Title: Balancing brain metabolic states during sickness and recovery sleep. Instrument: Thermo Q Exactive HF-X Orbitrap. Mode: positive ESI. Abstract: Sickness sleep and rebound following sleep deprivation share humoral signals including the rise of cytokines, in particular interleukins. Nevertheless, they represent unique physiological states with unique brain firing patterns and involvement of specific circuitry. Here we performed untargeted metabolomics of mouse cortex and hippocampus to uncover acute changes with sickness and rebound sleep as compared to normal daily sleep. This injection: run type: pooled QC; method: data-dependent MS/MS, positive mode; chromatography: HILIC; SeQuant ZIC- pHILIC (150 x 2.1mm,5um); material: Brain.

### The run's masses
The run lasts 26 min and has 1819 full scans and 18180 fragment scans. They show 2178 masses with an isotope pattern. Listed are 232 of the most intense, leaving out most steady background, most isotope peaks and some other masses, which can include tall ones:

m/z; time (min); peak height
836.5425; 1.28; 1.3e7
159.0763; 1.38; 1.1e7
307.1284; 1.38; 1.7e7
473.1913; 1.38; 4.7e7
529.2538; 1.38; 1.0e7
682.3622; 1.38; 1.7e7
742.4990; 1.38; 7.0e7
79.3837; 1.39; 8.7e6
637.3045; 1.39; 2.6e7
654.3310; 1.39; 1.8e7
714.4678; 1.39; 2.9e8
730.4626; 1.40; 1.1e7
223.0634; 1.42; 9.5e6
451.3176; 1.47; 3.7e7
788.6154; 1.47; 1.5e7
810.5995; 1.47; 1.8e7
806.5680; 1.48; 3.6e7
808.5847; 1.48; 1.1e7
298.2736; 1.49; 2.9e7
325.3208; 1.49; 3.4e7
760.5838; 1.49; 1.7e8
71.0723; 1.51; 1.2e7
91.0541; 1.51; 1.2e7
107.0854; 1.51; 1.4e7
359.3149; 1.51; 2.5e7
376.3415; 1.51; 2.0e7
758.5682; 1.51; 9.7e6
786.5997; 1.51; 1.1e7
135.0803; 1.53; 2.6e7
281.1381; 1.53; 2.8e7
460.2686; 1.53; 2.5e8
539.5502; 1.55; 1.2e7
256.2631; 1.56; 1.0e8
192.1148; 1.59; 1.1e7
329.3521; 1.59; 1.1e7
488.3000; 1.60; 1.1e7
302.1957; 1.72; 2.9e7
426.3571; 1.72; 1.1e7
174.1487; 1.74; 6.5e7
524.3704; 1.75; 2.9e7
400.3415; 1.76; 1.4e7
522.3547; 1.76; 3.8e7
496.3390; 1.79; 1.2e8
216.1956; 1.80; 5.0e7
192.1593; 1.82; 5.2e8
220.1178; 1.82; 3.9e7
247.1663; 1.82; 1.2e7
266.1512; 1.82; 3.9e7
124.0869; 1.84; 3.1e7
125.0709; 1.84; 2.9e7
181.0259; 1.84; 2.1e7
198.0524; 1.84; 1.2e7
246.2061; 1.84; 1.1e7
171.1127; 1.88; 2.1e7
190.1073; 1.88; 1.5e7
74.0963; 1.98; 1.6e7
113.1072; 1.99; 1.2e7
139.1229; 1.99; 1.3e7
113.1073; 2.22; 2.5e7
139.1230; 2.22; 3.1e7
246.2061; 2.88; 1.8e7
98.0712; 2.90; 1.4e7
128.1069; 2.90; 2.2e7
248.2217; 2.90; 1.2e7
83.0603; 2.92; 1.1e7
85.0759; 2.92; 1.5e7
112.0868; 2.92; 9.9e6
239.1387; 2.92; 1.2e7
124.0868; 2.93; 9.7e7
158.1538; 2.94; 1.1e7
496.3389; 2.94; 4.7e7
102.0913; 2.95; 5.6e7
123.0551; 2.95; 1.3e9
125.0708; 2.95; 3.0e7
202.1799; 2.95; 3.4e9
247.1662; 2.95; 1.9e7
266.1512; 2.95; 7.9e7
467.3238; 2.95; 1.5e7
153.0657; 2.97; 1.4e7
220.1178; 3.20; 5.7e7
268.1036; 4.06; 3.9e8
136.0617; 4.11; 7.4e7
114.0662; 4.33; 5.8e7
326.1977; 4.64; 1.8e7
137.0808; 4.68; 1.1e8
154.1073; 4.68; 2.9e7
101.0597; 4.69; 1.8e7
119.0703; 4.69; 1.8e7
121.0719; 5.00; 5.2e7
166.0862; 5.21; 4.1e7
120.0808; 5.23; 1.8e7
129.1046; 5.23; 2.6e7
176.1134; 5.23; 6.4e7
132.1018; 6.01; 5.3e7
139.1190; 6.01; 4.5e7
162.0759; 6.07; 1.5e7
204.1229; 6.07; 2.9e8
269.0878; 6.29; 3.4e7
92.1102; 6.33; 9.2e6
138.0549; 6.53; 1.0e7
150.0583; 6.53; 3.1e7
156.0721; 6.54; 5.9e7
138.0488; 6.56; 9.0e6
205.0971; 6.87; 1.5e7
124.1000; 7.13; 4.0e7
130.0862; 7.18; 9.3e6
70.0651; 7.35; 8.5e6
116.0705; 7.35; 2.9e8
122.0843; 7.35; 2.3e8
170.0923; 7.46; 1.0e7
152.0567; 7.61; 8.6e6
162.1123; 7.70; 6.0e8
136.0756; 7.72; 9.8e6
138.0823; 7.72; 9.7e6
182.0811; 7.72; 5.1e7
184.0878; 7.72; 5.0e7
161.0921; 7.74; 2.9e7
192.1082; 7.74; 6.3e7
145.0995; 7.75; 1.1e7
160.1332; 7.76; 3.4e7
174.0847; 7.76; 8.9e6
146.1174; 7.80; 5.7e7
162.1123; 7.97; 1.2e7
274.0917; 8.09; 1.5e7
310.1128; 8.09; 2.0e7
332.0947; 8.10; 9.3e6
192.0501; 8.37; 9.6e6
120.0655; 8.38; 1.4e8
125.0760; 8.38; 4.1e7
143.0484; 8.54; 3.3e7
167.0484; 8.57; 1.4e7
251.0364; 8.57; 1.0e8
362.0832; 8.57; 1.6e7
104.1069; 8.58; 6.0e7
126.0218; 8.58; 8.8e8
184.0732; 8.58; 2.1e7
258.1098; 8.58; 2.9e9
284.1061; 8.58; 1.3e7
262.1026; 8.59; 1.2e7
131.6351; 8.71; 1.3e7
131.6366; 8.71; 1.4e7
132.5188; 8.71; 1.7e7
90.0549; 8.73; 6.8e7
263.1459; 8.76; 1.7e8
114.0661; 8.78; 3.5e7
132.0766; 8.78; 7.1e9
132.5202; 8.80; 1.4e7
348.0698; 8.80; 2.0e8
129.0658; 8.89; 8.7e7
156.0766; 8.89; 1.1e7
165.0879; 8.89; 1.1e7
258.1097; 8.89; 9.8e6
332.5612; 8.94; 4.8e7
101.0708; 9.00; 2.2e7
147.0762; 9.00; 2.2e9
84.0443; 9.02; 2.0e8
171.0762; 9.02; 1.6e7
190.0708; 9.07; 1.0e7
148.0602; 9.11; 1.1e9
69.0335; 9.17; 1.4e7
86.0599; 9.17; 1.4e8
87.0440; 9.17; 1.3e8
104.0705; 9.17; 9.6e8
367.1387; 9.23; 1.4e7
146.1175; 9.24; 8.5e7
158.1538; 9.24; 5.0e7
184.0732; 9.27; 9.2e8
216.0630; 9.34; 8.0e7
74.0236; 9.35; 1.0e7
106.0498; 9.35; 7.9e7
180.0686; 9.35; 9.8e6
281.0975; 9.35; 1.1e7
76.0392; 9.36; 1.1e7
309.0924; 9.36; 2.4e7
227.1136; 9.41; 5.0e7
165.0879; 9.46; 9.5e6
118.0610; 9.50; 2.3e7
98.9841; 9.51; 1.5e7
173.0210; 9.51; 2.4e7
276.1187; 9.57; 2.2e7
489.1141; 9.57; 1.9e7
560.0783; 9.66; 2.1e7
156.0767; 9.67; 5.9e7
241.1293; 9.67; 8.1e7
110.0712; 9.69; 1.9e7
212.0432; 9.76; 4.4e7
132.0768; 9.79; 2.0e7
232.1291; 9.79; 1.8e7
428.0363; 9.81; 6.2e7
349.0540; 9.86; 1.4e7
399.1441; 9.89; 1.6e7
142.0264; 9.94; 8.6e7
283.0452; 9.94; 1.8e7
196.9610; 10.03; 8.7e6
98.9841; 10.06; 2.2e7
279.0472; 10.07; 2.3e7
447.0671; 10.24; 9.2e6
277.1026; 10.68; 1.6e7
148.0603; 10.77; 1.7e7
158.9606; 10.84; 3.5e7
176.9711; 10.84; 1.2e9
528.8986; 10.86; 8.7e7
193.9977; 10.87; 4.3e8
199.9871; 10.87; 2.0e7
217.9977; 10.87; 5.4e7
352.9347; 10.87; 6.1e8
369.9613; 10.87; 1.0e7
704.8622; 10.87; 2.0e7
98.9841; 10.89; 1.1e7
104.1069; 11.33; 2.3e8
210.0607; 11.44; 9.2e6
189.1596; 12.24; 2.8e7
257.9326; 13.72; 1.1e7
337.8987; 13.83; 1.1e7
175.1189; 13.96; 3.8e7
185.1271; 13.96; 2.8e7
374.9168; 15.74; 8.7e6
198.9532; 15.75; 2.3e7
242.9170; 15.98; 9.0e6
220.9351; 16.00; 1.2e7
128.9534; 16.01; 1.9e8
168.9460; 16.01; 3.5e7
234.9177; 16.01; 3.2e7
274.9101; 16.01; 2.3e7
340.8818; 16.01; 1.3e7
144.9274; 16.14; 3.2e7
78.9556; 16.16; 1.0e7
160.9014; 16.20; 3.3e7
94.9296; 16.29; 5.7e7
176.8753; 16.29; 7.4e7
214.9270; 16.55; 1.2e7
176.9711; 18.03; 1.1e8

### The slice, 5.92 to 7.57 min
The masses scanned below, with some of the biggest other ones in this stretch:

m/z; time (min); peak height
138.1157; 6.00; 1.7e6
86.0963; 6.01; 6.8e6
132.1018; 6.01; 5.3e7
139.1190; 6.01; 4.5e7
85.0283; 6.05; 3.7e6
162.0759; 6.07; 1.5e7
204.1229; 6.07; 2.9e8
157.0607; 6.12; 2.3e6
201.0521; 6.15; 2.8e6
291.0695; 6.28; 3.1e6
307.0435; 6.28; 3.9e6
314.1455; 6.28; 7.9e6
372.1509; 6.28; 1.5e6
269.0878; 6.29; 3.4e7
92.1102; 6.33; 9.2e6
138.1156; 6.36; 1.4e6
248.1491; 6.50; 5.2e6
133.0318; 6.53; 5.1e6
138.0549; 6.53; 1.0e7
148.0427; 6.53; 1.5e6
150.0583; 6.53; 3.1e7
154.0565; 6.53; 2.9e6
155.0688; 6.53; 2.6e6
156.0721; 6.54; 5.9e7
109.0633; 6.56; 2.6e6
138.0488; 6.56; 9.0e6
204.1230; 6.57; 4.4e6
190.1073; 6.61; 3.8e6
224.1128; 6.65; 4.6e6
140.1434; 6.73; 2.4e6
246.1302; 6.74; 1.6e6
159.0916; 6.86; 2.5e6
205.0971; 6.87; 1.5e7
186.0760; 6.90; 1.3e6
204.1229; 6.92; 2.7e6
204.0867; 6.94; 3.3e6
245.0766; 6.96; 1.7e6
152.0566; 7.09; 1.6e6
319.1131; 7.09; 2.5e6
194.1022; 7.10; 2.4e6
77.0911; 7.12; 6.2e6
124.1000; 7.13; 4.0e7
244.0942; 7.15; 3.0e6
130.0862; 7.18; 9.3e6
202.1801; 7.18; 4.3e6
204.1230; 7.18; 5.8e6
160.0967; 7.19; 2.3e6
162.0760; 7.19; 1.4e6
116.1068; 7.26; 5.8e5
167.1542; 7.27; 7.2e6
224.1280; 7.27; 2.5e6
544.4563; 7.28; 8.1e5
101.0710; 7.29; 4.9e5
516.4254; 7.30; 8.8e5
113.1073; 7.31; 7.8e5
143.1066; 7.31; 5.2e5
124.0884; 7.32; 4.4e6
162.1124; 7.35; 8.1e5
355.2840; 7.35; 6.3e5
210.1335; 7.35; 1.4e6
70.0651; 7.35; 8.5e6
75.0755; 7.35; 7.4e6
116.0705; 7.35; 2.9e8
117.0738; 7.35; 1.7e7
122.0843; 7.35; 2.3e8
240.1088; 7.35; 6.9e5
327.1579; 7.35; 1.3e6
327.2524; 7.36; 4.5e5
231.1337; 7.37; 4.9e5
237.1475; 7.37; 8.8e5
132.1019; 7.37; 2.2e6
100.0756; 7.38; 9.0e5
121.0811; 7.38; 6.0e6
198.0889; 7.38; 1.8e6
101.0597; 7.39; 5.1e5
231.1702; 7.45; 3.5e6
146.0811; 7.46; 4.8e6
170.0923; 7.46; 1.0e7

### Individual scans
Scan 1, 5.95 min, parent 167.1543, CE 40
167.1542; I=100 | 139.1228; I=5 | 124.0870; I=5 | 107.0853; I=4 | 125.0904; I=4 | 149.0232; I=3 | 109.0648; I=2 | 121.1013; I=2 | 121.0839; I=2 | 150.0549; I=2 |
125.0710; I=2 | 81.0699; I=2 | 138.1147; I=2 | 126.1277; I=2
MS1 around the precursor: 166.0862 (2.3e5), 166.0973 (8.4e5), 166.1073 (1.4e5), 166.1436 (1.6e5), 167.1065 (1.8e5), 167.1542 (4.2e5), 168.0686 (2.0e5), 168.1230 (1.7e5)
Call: Ion formula probably C10H19N2+.

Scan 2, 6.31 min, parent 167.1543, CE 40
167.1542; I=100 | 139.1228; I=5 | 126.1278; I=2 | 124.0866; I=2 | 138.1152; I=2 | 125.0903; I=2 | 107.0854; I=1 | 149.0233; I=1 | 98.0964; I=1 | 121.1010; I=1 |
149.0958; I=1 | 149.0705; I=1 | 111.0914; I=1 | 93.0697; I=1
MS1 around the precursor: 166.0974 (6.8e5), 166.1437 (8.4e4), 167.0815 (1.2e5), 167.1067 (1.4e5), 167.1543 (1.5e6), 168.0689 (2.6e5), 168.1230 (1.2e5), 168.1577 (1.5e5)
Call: The ion is C10H19N2+. Confidence 0.97.
Peak assignments: 93.0697 = C7H9+ loss of C3H10N2; 98.0964 = C6H12N+ loss of C4H7N; 107.0854 = C8H11+ loss of C2H8N2; 111.0914 = C6H11N2+ loss of C4H8; 121.1010 = C9H13+ loss of CH6N2; 126.1278 = C8H16N+ loss of C2H3N; 139.1228 = C8H15N2+ loss of C2H4; 167.1542 = C10H19N2+ (precursor)

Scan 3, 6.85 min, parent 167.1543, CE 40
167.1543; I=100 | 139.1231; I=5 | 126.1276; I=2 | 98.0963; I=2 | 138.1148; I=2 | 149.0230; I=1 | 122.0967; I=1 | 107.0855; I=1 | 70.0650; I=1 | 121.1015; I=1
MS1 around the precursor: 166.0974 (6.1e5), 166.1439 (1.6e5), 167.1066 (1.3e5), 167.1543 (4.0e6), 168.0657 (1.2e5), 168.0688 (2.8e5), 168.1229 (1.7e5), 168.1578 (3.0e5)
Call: The ion is C10H19N2+. Confidence 0.97.
Peak assignments: 70.0650 = C4H8N+ loss of C6H11N; 98.0963 = C6H12N+ loss of C4H7N; 107.0855 = C8H11+ loss of C2H8N2; 121.1015 = C9H13+ loss of CH6N2; 122.0967 = C8H12N+ loss of C2H7N; 126.1276 = C8H16N+ loss of C2H3N; 139.1231 = C8H15N2+ loss of C2H4; 167.1543 = C10H19N2+ (precursor)

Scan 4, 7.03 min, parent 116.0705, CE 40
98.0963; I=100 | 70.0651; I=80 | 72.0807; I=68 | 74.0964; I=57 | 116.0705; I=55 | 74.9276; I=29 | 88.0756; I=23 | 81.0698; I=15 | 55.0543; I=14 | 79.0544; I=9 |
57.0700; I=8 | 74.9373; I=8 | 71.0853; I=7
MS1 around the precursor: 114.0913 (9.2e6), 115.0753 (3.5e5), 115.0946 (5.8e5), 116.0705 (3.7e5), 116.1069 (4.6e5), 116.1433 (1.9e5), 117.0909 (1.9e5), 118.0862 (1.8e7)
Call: Ion C5H10NO2+, likely [M+H]+ of C5H9NO2; structure open. The spectrum may be mixed.

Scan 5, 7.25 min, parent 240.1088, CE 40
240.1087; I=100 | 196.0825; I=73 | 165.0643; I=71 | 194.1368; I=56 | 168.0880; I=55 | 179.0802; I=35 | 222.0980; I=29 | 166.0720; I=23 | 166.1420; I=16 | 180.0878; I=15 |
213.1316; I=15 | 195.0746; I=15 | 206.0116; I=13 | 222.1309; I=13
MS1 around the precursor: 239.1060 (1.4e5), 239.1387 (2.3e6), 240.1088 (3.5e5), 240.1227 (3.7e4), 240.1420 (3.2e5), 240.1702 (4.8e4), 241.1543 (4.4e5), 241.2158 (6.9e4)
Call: Tentatively Dihydrobiopterin, CC(O)C(O)C1=Nc2c([nH]c(N)nc2=O)NC1 or a related isomer (C9H13N5O3, [M+H]+). Confidence 0.50. Likely class: Pteridines and derivatives. The spectrum may be mixed.
Peak assignments: 165.0643 = C6H7N5O+•; 166.0720 = C6H8N5O+ loss of C3H6O2; 168.0880 = C6H10N5O+ loss of C3H4O2; 179.0802 = C7H9N5O+•; 180.0878 = C7H10N5O+ loss of C2H4O2; 195.0746 = C7H9N5O2+•; 196.0825 = C7H10N5O2+ loss of C2H4O; 222.0980 = C9H12N5O2+ loss of H2O; 240.1087 = C9H14N5O3+ (precursor)
Structure candidates for C9H13N5O3 [M+H]+, most likely first: 0.22 Dihydrobiopterin, CC(O)C(O)C1=Nc2c([nH]c(N)nc2=O)NC1; 0.78 none of these

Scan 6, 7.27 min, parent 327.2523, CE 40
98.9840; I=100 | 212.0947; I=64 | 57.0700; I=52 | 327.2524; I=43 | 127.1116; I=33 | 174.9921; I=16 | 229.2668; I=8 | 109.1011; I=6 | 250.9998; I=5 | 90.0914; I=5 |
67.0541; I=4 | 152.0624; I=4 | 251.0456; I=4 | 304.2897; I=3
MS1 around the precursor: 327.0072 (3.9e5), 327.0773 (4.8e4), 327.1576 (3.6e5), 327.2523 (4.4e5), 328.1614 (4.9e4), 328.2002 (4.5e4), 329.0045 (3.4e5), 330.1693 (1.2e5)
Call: Ion formula probably C19H35O4+. This spectrum alone may not be enough to confirm it. Much of the strong signal is not assigned to this ion. The spectrum may be mixed.

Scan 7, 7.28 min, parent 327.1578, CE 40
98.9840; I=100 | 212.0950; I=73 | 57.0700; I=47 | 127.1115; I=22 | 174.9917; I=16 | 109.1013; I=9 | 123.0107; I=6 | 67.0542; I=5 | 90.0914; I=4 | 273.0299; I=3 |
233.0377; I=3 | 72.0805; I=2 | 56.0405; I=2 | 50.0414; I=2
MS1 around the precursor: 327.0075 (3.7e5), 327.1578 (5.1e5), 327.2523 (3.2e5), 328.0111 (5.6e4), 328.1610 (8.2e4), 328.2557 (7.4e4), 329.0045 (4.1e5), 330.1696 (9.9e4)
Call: Fragments with one fitting formula: 127.1115 C8H15O+, 109.1013 C8H13+, 57.0700 C4H9+. The spectrum may be mixed.

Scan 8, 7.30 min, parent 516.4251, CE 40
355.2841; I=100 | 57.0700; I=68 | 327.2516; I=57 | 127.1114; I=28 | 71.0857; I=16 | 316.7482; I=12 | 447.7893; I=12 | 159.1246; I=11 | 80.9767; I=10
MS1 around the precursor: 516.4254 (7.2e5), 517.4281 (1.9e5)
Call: The ion is C29H58NO6+. Confidence 1.00.
Peak assignments: 57.0700 = C4H9+; 71.0857 = C5H11+; 127.1114 = C8H15O+; 327.2516 = C19H35O4+ loss of C10H23NO2; 355.2841 = C21H39O4+ loss of C8H19NO2

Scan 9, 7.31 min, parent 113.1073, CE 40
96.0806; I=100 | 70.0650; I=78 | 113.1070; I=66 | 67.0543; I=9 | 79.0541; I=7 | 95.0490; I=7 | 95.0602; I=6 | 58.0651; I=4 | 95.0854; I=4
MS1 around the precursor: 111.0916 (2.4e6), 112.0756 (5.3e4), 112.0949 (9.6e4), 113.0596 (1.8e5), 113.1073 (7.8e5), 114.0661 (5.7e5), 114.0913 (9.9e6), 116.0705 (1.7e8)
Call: The ion is C6H13N2+. Confidence 1.00.
Peak assignments: 58.0651 = C3H8N+ loss of C3H5N; 67.0543 = C5H7+ loss of CH6N2; 70.0650 = C4H8N+ loss of C2H5N; 96.0806 = C6H10N+ loss of NH3; 113.1070 = C6H13N2+ (precursor)

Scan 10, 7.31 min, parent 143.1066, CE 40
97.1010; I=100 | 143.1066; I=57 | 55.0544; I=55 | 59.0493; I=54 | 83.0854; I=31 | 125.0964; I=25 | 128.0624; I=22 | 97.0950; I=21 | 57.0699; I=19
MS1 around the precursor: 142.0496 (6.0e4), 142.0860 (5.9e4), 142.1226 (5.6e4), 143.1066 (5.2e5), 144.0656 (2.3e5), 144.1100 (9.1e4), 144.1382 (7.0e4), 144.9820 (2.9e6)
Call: Ion C8H15O2+, likely [M+H]+ of C8H14O2; structure open. Confidence 0.75.
Peak assignments: 55.0544 = C4H7+ loss of C4H8O2; 57.0699 = C4H9+ loss of C4H6O2; 59.0493 = C3H7O+ loss of C5H8O; 83.0854 = C6H11+ loss of C2H4O2; 97.1010 = C7H13+ loss of CH2O2; 125.0964 = C8H13O+ loss of H2O; 143.1066 = C8H15O2+ (precursor)

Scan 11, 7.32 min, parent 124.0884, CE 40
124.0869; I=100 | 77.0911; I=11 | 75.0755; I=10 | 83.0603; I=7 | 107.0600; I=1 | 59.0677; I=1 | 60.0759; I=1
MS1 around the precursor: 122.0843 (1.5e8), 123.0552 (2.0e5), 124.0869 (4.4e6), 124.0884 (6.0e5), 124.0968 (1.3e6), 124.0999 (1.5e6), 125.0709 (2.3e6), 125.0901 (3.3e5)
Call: Fragments with one fitting formula: 107.0600 C6H7N2+, 83.0603 C4H7N2+.

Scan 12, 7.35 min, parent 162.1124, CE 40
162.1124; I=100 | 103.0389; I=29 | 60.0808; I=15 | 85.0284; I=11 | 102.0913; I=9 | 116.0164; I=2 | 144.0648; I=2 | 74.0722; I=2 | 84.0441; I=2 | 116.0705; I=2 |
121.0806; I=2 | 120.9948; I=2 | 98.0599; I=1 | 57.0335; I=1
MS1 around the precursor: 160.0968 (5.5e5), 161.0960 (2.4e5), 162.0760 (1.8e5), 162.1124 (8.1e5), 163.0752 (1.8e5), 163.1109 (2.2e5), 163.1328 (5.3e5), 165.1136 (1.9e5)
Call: The ion is C7H16NO3+. Confidence 1.00.
Peak assignments: 57.0335 = C3H5O+ loss of C4H11NO2; 60.0808 = C3H10N+ loss of C4H6O3; 84.0441 = C4H6NO+; 85.0284 = C4H5O2+; 98.0599 = C5H8NO+; 102.0913 = C5H12NO+ loss of C2H4O2; 103.0389 = C4H7O3+ loss of C3H9N; 116.0705 = C5H10NO2+ loss of C2H6O; 162.1124 = C7H16NO3+ (precursor)

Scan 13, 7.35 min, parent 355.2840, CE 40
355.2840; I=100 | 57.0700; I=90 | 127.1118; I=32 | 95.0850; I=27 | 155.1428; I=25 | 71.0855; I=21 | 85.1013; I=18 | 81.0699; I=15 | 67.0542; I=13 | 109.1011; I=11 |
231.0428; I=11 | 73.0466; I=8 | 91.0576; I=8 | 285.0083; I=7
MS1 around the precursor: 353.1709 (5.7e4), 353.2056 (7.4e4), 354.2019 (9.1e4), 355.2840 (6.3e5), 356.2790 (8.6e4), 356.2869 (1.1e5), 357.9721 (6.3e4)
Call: The ion is C21H39O4+. Confidence 0.98.
Peak assignments: 57.0700 = C4H9+; 67.0542 = C5H7+; 71.0855 = C5H11+; 81.0699 = C6H9+; 85.1013 = C6H13+; 95.0850 = C7H11+; 109.1011 = C8H13+; 127.1118 = C8H15O+; 155.1428 = C10H19O+; 355.2840 = C21H39O4+ (precursor)

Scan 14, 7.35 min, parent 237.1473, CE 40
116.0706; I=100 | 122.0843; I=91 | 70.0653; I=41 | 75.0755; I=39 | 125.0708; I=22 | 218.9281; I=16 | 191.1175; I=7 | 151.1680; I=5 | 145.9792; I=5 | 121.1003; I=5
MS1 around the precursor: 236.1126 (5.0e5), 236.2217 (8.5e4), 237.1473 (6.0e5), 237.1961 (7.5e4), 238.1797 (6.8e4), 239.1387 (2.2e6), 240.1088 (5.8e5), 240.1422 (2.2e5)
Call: Fragments with one fitting formula: 70.0653 C4H8N+.

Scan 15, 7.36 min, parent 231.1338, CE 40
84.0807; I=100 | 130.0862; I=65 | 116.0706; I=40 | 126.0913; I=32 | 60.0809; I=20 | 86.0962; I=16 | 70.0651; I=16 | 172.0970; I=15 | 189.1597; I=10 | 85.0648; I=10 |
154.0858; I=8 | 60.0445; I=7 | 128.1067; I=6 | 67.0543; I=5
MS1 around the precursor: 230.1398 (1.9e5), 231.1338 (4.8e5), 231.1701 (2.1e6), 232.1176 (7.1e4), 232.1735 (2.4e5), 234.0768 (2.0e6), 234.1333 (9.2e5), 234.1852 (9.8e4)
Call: This mass peaks at the same time as that of scan 4, and together they fit one molecule, C5H9NO2, as [M+H]+ there and [2M+H]+ here. From this scan alone: Tentatively N,N'-Diacetyl-lysine, CC(=O)NCCCCC(NC(C)=O)C(=O)O (C10H18N2O4, [M+H]+). Confidence 0.67. Likely class: Carboxylic acids and derivatives. The spectrum may be mixed.
Peak assignments: 60.0445 = C2H6NO+ loss of C8H13NO3; 60.0809 = C3H10N+ loss of C7H9NO4; 67.0543 = C5H7+ loss of C5H12N2O4; 70.0651 = C4H8N+ loss of C6H11NO4; 84.0807 = C5H10N+ loss of C5H9NO4; 85.0648 = C5H9O+ loss of C5H10N2O3; 86.0962 = C5H12N+ loss of C5H7NO4; 116.0706 = C5H10NO2+ loss of C5H9NO2; 126.0913 = C7H12NO+ loss of C3H7NO3; 128.1067 = C7H14NO+ loss of C3H5NO3; 130.0862 = C6H12NO2+ loss of C4H7NO2; 154.0858 = C8H12NO2+ loss of C2H7NO2; 172.0970 = C8H14NO3+ loss of C2H5NO
Structure candidates for C10H18N2O4 [M+H]+, most likely first: 0.67 N,N'-Diacetyl-lysine, CC(=O)NCCCCC(NC(C)=O)C(=O)O; 0.33 none of these

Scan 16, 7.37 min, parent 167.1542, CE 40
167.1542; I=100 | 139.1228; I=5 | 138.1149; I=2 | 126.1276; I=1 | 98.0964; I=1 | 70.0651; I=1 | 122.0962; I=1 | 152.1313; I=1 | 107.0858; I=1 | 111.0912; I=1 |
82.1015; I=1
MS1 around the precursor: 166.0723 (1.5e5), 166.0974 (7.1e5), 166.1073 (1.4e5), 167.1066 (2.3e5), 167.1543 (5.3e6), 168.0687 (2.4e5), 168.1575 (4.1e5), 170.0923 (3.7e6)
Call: The ion is C10H19N2+. Confidence 1.00.
Peak assignments: 70.0651 = C4H8N+ loss of C6H11N; 98.0964 = C6H12N+ loss of C4H7N; 107.0858 = C8H11+ loss of C2H8N2; 111.0912 = C6H11N2+ loss of C4H8; 122.0962 = C8H12N+ loss of C2H7N; 126.1276 = C8H16N+ loss of C2H3N; 139.1228 = C8H15N2+ loss of C2H4; 167.1542 = C10H19N2+ (precursor)

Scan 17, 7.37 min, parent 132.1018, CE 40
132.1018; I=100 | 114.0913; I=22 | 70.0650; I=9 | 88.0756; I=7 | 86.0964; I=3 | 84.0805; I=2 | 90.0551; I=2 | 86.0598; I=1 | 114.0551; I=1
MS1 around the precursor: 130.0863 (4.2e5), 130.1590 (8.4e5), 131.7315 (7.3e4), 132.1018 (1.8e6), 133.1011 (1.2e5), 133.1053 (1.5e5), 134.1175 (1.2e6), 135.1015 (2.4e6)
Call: Formula C6H13NO2, ion [M+H]+. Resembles 4-(2-Hydroxyethyl)morpholine (C(O)CN1CCOCC1) but not peak for peak; possibly an isomer.
Peak assignments: 70.0650 = C4H8N+ loss of C2H6O2; 84.0805 = C5H10N+ loss of CH4O2; 86.0964 = C5H12N+ loss of CH2O2; 88.0756 = C4H10NO+ loss of C2H4O; 114.0913 = C6H12NO+ loss of H2O; 132.1018 = C6H14NO2+ (precursor)

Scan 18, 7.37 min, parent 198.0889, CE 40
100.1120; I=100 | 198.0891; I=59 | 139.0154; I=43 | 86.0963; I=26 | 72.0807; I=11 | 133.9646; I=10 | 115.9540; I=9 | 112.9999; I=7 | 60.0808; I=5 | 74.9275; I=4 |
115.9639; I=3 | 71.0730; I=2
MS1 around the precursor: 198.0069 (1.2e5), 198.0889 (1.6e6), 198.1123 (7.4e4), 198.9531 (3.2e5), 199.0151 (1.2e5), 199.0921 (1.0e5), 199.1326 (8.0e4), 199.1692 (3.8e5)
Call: The ion is C6H17NO4P+. Confidence 0.97.
Peak assignments: 60.0808 = C3H10N+ loss of C3H7O4P; 72.0807 = C4H10N+ loss of C2H7O4P; 86.0963 = C5H12N+ loss of CH5O4P; 100.1120 = C6H14N+ loss of H3PO4; 112.9999 = CH6O4P+ loss of C5H11N; 139.0154 = C3H8O4P+ loss of C3H9N; 198.0891 = C6H17NO4P+ (precursor)

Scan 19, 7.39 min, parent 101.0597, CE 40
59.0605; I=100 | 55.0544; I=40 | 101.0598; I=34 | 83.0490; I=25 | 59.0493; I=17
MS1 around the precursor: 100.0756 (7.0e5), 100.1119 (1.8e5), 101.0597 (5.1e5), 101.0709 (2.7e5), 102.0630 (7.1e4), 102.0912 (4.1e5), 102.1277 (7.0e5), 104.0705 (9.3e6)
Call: Ion C5H9O2+, likely [M+H]+ of C5H8O2; structure open.

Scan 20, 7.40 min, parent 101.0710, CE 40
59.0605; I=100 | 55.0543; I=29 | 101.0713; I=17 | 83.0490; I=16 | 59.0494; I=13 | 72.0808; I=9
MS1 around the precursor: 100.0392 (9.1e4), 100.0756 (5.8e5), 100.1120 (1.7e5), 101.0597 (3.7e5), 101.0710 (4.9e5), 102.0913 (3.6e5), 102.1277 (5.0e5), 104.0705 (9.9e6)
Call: Ion C4H9N2O+, likely [M+H]+ of C4H8N2O; structure open. Confidence 0.97.
Peak assignments: 59.0494 = C3H7O+ loss of CH2N2; 59.0605 = C2H7N2+ loss of C2H2O; 101.0713 = C4H9N2O+ (precursor)

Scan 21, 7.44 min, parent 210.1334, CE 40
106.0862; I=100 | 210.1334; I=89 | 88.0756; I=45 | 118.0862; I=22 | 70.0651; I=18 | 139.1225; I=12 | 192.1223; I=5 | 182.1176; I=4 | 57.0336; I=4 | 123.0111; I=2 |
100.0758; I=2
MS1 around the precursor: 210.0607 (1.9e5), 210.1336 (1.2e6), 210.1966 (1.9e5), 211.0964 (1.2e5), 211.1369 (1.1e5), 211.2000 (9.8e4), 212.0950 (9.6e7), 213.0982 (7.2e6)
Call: The ion is C8H20NO5+. Confidence 1.00. Likely class: Organonitrogen compounds.
Peak assignments: 70.0651 = C4H8N+; 88.0756 = C4H10NO+ loss of C4H10O4; 106.0862 = C4H12NO2+ loss of C4H8O3; 118.0862 = C5H12NO2+ loss of C3H8O3; 192.1223 = C8H18NO4+ loss of H2O; 210.1334 = C8H20NO5+ (precursor)

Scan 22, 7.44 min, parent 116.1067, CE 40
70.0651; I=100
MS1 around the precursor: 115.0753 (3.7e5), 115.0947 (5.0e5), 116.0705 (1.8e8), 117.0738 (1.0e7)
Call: The ion is C6H14NO+. A better scan would help confirm this. Confidence 0.98. The spectrum may be mixed.
Peak assignments: 70.0651 = C4H8N+ loss of C2H6O

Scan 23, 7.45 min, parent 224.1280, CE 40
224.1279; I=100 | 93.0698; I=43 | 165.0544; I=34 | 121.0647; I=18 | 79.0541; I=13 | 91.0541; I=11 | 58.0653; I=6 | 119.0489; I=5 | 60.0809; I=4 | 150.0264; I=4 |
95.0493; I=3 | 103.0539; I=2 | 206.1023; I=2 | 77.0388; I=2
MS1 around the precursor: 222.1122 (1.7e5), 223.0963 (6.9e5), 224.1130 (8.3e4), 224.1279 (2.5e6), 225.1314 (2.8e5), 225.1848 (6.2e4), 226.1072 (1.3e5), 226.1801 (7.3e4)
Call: The ion is C12H18NO3+. Confidence 1.00.
Peak assignments: 58.0653 = C3H8N+ loss of C9H10O3; 60.0809 = C3H10N+ loss of C9H8O3; 79.0541 = C6H7+ loss of C6H11NO3; 91.0541 = C7H7+ loss of C5H11NO3; 93.0698 = C7H9+ loss of C5H9NO3; 95.0493 = C6H7O+ loss of C6H11NO2; 103.0539 = C8H7+ loss of C4H11NO3; 119.0489 = C8H7O+ loss of C4H11NO2; 121.0647 = C8H9O+ loss of C4H9NO2; 165.0544 = C9H9O3+ loss of C3H9N; 224.1279 = C12H18NO3+ (precursor)
Structure candidates for C12H18NO3 [M]+, most likely first: 0.10 tyrosine betaine, C[N+](C)(C)C(Cc1ccc(O)cc1)C(=O)O; 0.05 C[N+](C)(C)CC(OC(=O)O)c1ccccc1 (in silico); 0.85 none of these

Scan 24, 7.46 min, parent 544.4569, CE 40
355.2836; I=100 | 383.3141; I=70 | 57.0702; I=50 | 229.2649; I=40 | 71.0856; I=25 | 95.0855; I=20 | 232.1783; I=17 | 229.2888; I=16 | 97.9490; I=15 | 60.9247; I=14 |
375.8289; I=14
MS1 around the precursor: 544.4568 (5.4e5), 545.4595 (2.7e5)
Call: Ion C31H62NO6+, likely [M+NH4]+ of C31H58O6; structure open. Confidence 0.96. Likely class: Glycerolipids.
Peak assignments: 57.0702 = C4H9+; 71.0856 = C5H11+; 95.0855 = C7H11+; 355.2836 = C21H39O4+ loss of C10H23NO2; 383.3141 = C23H43O4+ loss of C8H19NO2

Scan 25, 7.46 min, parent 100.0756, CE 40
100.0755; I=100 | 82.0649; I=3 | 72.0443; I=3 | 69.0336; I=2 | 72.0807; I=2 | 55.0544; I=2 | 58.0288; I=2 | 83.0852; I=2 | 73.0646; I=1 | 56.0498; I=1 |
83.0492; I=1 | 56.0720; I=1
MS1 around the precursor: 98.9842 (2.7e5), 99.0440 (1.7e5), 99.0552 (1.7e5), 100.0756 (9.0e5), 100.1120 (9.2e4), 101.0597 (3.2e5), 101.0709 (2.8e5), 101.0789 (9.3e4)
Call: The ion is C5H10NO+. Confidence 0.99.
Peak assignments: 55.0544 = C4H7+ loss of CH3NO; 56.0498 = C3H6N+ loss of C2H4O; 58.0288 = C2H4NO+ loss of C3H6; 69.0336 = C4H5O+ loss of CH5N; 72.0443 = C3H6NO+ loss of C2H4; 72.0807 = C4H10N+ loss of CO; 73.0646 = C4H9O+ loss of HCN; 82.0649 = C5H8N+ loss of H2O; 83.0492 = C5H7O+ loss of NH3; 100.0755 = C5H10NO+ (precursor)

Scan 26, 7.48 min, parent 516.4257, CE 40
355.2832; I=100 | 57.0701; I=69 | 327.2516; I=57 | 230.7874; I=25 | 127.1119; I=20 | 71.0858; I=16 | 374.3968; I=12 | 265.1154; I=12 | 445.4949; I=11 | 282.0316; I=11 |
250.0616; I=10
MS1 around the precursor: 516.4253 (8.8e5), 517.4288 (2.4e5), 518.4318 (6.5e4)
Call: The ion is C29H58NO6+. Confidence 1.00. Likely class: Glycerolipids.
Peak assignments: 57.0701 = C4H9+; 71.0858 = C5H11+; 127.1119 = C8H15O+; 327.2516 = C19H35O4+ loss of C10H23NO2; 355.2832 = C21H39O4+ loss of C8H19NO2

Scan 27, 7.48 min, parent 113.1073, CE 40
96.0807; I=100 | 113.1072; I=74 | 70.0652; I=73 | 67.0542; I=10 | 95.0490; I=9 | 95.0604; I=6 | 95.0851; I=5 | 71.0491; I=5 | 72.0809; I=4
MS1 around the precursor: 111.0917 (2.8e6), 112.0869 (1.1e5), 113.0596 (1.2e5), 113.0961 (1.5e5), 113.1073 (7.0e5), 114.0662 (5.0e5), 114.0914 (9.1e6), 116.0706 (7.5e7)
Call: The ion is C6H13N2+. Confidence 1.00.
Peak assignments: 67.0542 = C5H7+ loss of CH6N2; 70.0652 = C4H8N+ loss of C2H5N; 96.0807 = C6H10N+ loss of NH3; 113.1072 = C6H13N2+ (precursor)

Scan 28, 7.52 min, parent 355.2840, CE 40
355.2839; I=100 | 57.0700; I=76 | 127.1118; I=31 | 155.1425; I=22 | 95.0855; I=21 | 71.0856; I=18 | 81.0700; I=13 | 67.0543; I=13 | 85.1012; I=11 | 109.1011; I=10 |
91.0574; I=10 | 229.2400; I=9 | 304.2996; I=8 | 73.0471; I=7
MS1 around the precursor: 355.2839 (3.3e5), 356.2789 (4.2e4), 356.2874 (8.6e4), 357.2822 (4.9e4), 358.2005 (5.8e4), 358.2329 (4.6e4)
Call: The ion is C21H39O4+. Confidence 0.98.
Peak assignments: 57.0700 = C4H9+; 67.0543 = C5H7+; 71.0856 = C5H11+; 81.0700 = C6H9+; 85.1012 = C6H13+; 95.0855 = C7H11+; 109.1011 = C8H13+; 127.1118 = C8H15O+; 155.1425 = C10H19O+; 355.2839 = C21H39O4+ (precursor)

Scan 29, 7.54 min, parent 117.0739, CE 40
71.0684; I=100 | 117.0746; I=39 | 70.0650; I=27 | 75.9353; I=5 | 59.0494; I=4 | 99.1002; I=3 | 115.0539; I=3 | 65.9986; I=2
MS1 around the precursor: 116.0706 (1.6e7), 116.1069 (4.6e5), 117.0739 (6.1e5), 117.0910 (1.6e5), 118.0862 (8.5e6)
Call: The ion is C5H10NO2+. The selected precursor is its M+1 isotope peak.

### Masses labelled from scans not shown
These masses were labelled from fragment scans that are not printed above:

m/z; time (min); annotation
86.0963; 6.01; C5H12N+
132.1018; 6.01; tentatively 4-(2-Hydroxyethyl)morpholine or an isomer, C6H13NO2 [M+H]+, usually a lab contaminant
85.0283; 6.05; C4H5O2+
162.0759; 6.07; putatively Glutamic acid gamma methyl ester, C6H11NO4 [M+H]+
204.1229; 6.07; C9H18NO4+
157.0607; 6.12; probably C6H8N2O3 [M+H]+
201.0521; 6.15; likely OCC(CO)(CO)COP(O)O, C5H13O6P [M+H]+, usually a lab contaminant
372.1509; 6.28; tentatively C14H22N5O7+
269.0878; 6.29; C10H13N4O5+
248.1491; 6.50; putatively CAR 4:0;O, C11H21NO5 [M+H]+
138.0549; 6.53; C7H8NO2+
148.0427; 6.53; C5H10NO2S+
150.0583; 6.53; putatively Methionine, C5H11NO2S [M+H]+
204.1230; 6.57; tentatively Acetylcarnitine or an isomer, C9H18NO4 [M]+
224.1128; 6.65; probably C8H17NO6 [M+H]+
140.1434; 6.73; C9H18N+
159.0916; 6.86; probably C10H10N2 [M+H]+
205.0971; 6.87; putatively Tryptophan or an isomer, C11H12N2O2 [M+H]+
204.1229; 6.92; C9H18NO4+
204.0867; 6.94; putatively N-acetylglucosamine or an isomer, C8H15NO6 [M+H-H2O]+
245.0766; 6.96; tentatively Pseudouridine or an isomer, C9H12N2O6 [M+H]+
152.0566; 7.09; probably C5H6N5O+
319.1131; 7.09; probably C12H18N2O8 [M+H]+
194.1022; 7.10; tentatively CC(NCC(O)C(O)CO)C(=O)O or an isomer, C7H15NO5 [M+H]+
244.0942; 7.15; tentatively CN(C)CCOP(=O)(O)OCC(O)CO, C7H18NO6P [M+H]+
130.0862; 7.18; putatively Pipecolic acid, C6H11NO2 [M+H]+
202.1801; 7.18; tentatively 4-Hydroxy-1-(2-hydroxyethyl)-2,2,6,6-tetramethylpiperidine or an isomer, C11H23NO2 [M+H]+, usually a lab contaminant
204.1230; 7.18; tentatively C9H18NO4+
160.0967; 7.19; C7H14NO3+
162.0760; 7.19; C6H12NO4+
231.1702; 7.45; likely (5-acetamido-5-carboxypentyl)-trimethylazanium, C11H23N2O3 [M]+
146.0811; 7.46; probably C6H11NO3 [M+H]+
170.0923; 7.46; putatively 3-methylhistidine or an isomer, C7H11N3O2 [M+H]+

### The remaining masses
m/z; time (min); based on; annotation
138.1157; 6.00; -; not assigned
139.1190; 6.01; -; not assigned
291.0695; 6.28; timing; probably [M+Na]+ of the molecule that gives 269.0878 (C10H12N4O5)
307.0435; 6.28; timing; probably [M+K]+ of the molecule that gives 269.0878 (C10H12N4O5)
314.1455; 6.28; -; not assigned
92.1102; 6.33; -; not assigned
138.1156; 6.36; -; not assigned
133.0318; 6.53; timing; probably [M+H-NH3]+ of the molecule that gives 150.0583 (putatively Methionine)
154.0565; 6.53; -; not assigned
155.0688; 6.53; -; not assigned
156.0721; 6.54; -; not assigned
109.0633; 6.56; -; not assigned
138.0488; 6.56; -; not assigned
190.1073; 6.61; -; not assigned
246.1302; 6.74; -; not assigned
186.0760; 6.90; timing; probably [M+H-2H2O]+ of the molecule that gives 204.0867 (putatively N-acetylglucosamine or an isomer)
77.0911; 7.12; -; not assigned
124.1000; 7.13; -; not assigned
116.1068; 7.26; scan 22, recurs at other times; probably C6H14NO+ (the spectrum may be mixed) (perhaps background, or a peak's tail)
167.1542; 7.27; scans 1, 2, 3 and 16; tentatively C10H19N2+
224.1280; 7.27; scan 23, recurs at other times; C12H18NO3+ (perhaps background, or a peak's tail)
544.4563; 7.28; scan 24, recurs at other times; probably C31H58O6 [M+NH4]+ (perhaps background, or a peak's tail)
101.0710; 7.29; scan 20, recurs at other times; probably C4H8N2O [M+H]+ (perhaps background, or a peak's tail)
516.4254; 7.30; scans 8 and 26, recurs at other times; C29H58NO6+ (perhaps background, or a peak's tail)
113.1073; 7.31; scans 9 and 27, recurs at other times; C6H13N2+ (perhaps background, or a peak's tail)
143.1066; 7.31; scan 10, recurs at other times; probably C8H14O2 [M+H]+ (perhaps background, or a peak's tail)
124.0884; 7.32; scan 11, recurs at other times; not assigned (perhaps background, or a peak's tail)
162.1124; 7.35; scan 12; C7H16NO3+
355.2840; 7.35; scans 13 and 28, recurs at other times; C21H39O4+ (perhaps background, or a peak's tail)
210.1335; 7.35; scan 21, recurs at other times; C8H20NO5+ (perhaps background, or a peak's tail)
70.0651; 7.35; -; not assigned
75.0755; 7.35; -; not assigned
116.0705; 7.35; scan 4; probably C5H9NO2 [M+H]+ (the spectrum may be mixed)
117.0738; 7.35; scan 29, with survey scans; probably an isotope peak of 116.0705
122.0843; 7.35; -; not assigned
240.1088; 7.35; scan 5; tentatively Dihydrobiopterin or an isomer, C9H13N5O3 [M+H]+ (the spectrum may be mixed)
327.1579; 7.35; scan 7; not assigned
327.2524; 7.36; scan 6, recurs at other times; tentatively C19H35O4+ (the spectrum may be mixed) (perhaps background, or a peak's tail)
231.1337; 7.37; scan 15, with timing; tentatively N,N'-Diacetyl-lysine, C10H18N2O4 [M+H]+ (the spectrum may be mixed), though it may just be [2M+H]+ of the molecule that gives 116.0705 (C5H9NO2)
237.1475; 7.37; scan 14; not assigned
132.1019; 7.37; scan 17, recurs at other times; tentatively 4-(2-Hydroxyethyl)morpholine or an isomer, C6H13NO2 [M+H]+, usually a lab contaminant (perhaps background, or a peak's tail)
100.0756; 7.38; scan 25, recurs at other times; C5H10NO+ (perhaps background, or a peak's tail)
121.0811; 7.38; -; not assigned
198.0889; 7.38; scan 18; C6H17NO4P+
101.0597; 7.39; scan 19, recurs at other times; probably C5H8O2 [M+H]+ (perhaps background, or a peak's tail)

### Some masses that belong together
- At 6.29 min, 3 masses probably come from one molecule, C10H12N4O5: 269.0878 [M+H]+, 291.0695 [M+Na]+ and 307.0435 [M+K]+.
- At 6.53 min, 2 masses probably come from one molecule, putatively Methionine (C5H11NO2S): 150.0583 [M+H]+ and 133.0318 [M+H-NH3]+.
- At 6.94 min, 2 masses probably come from one molecule, putatively N-acetylglucosamine or an isomer (C8H15NO6): 204.0867 [M+H-H2O]+ and 186.0760 [M+H-2H2O]+.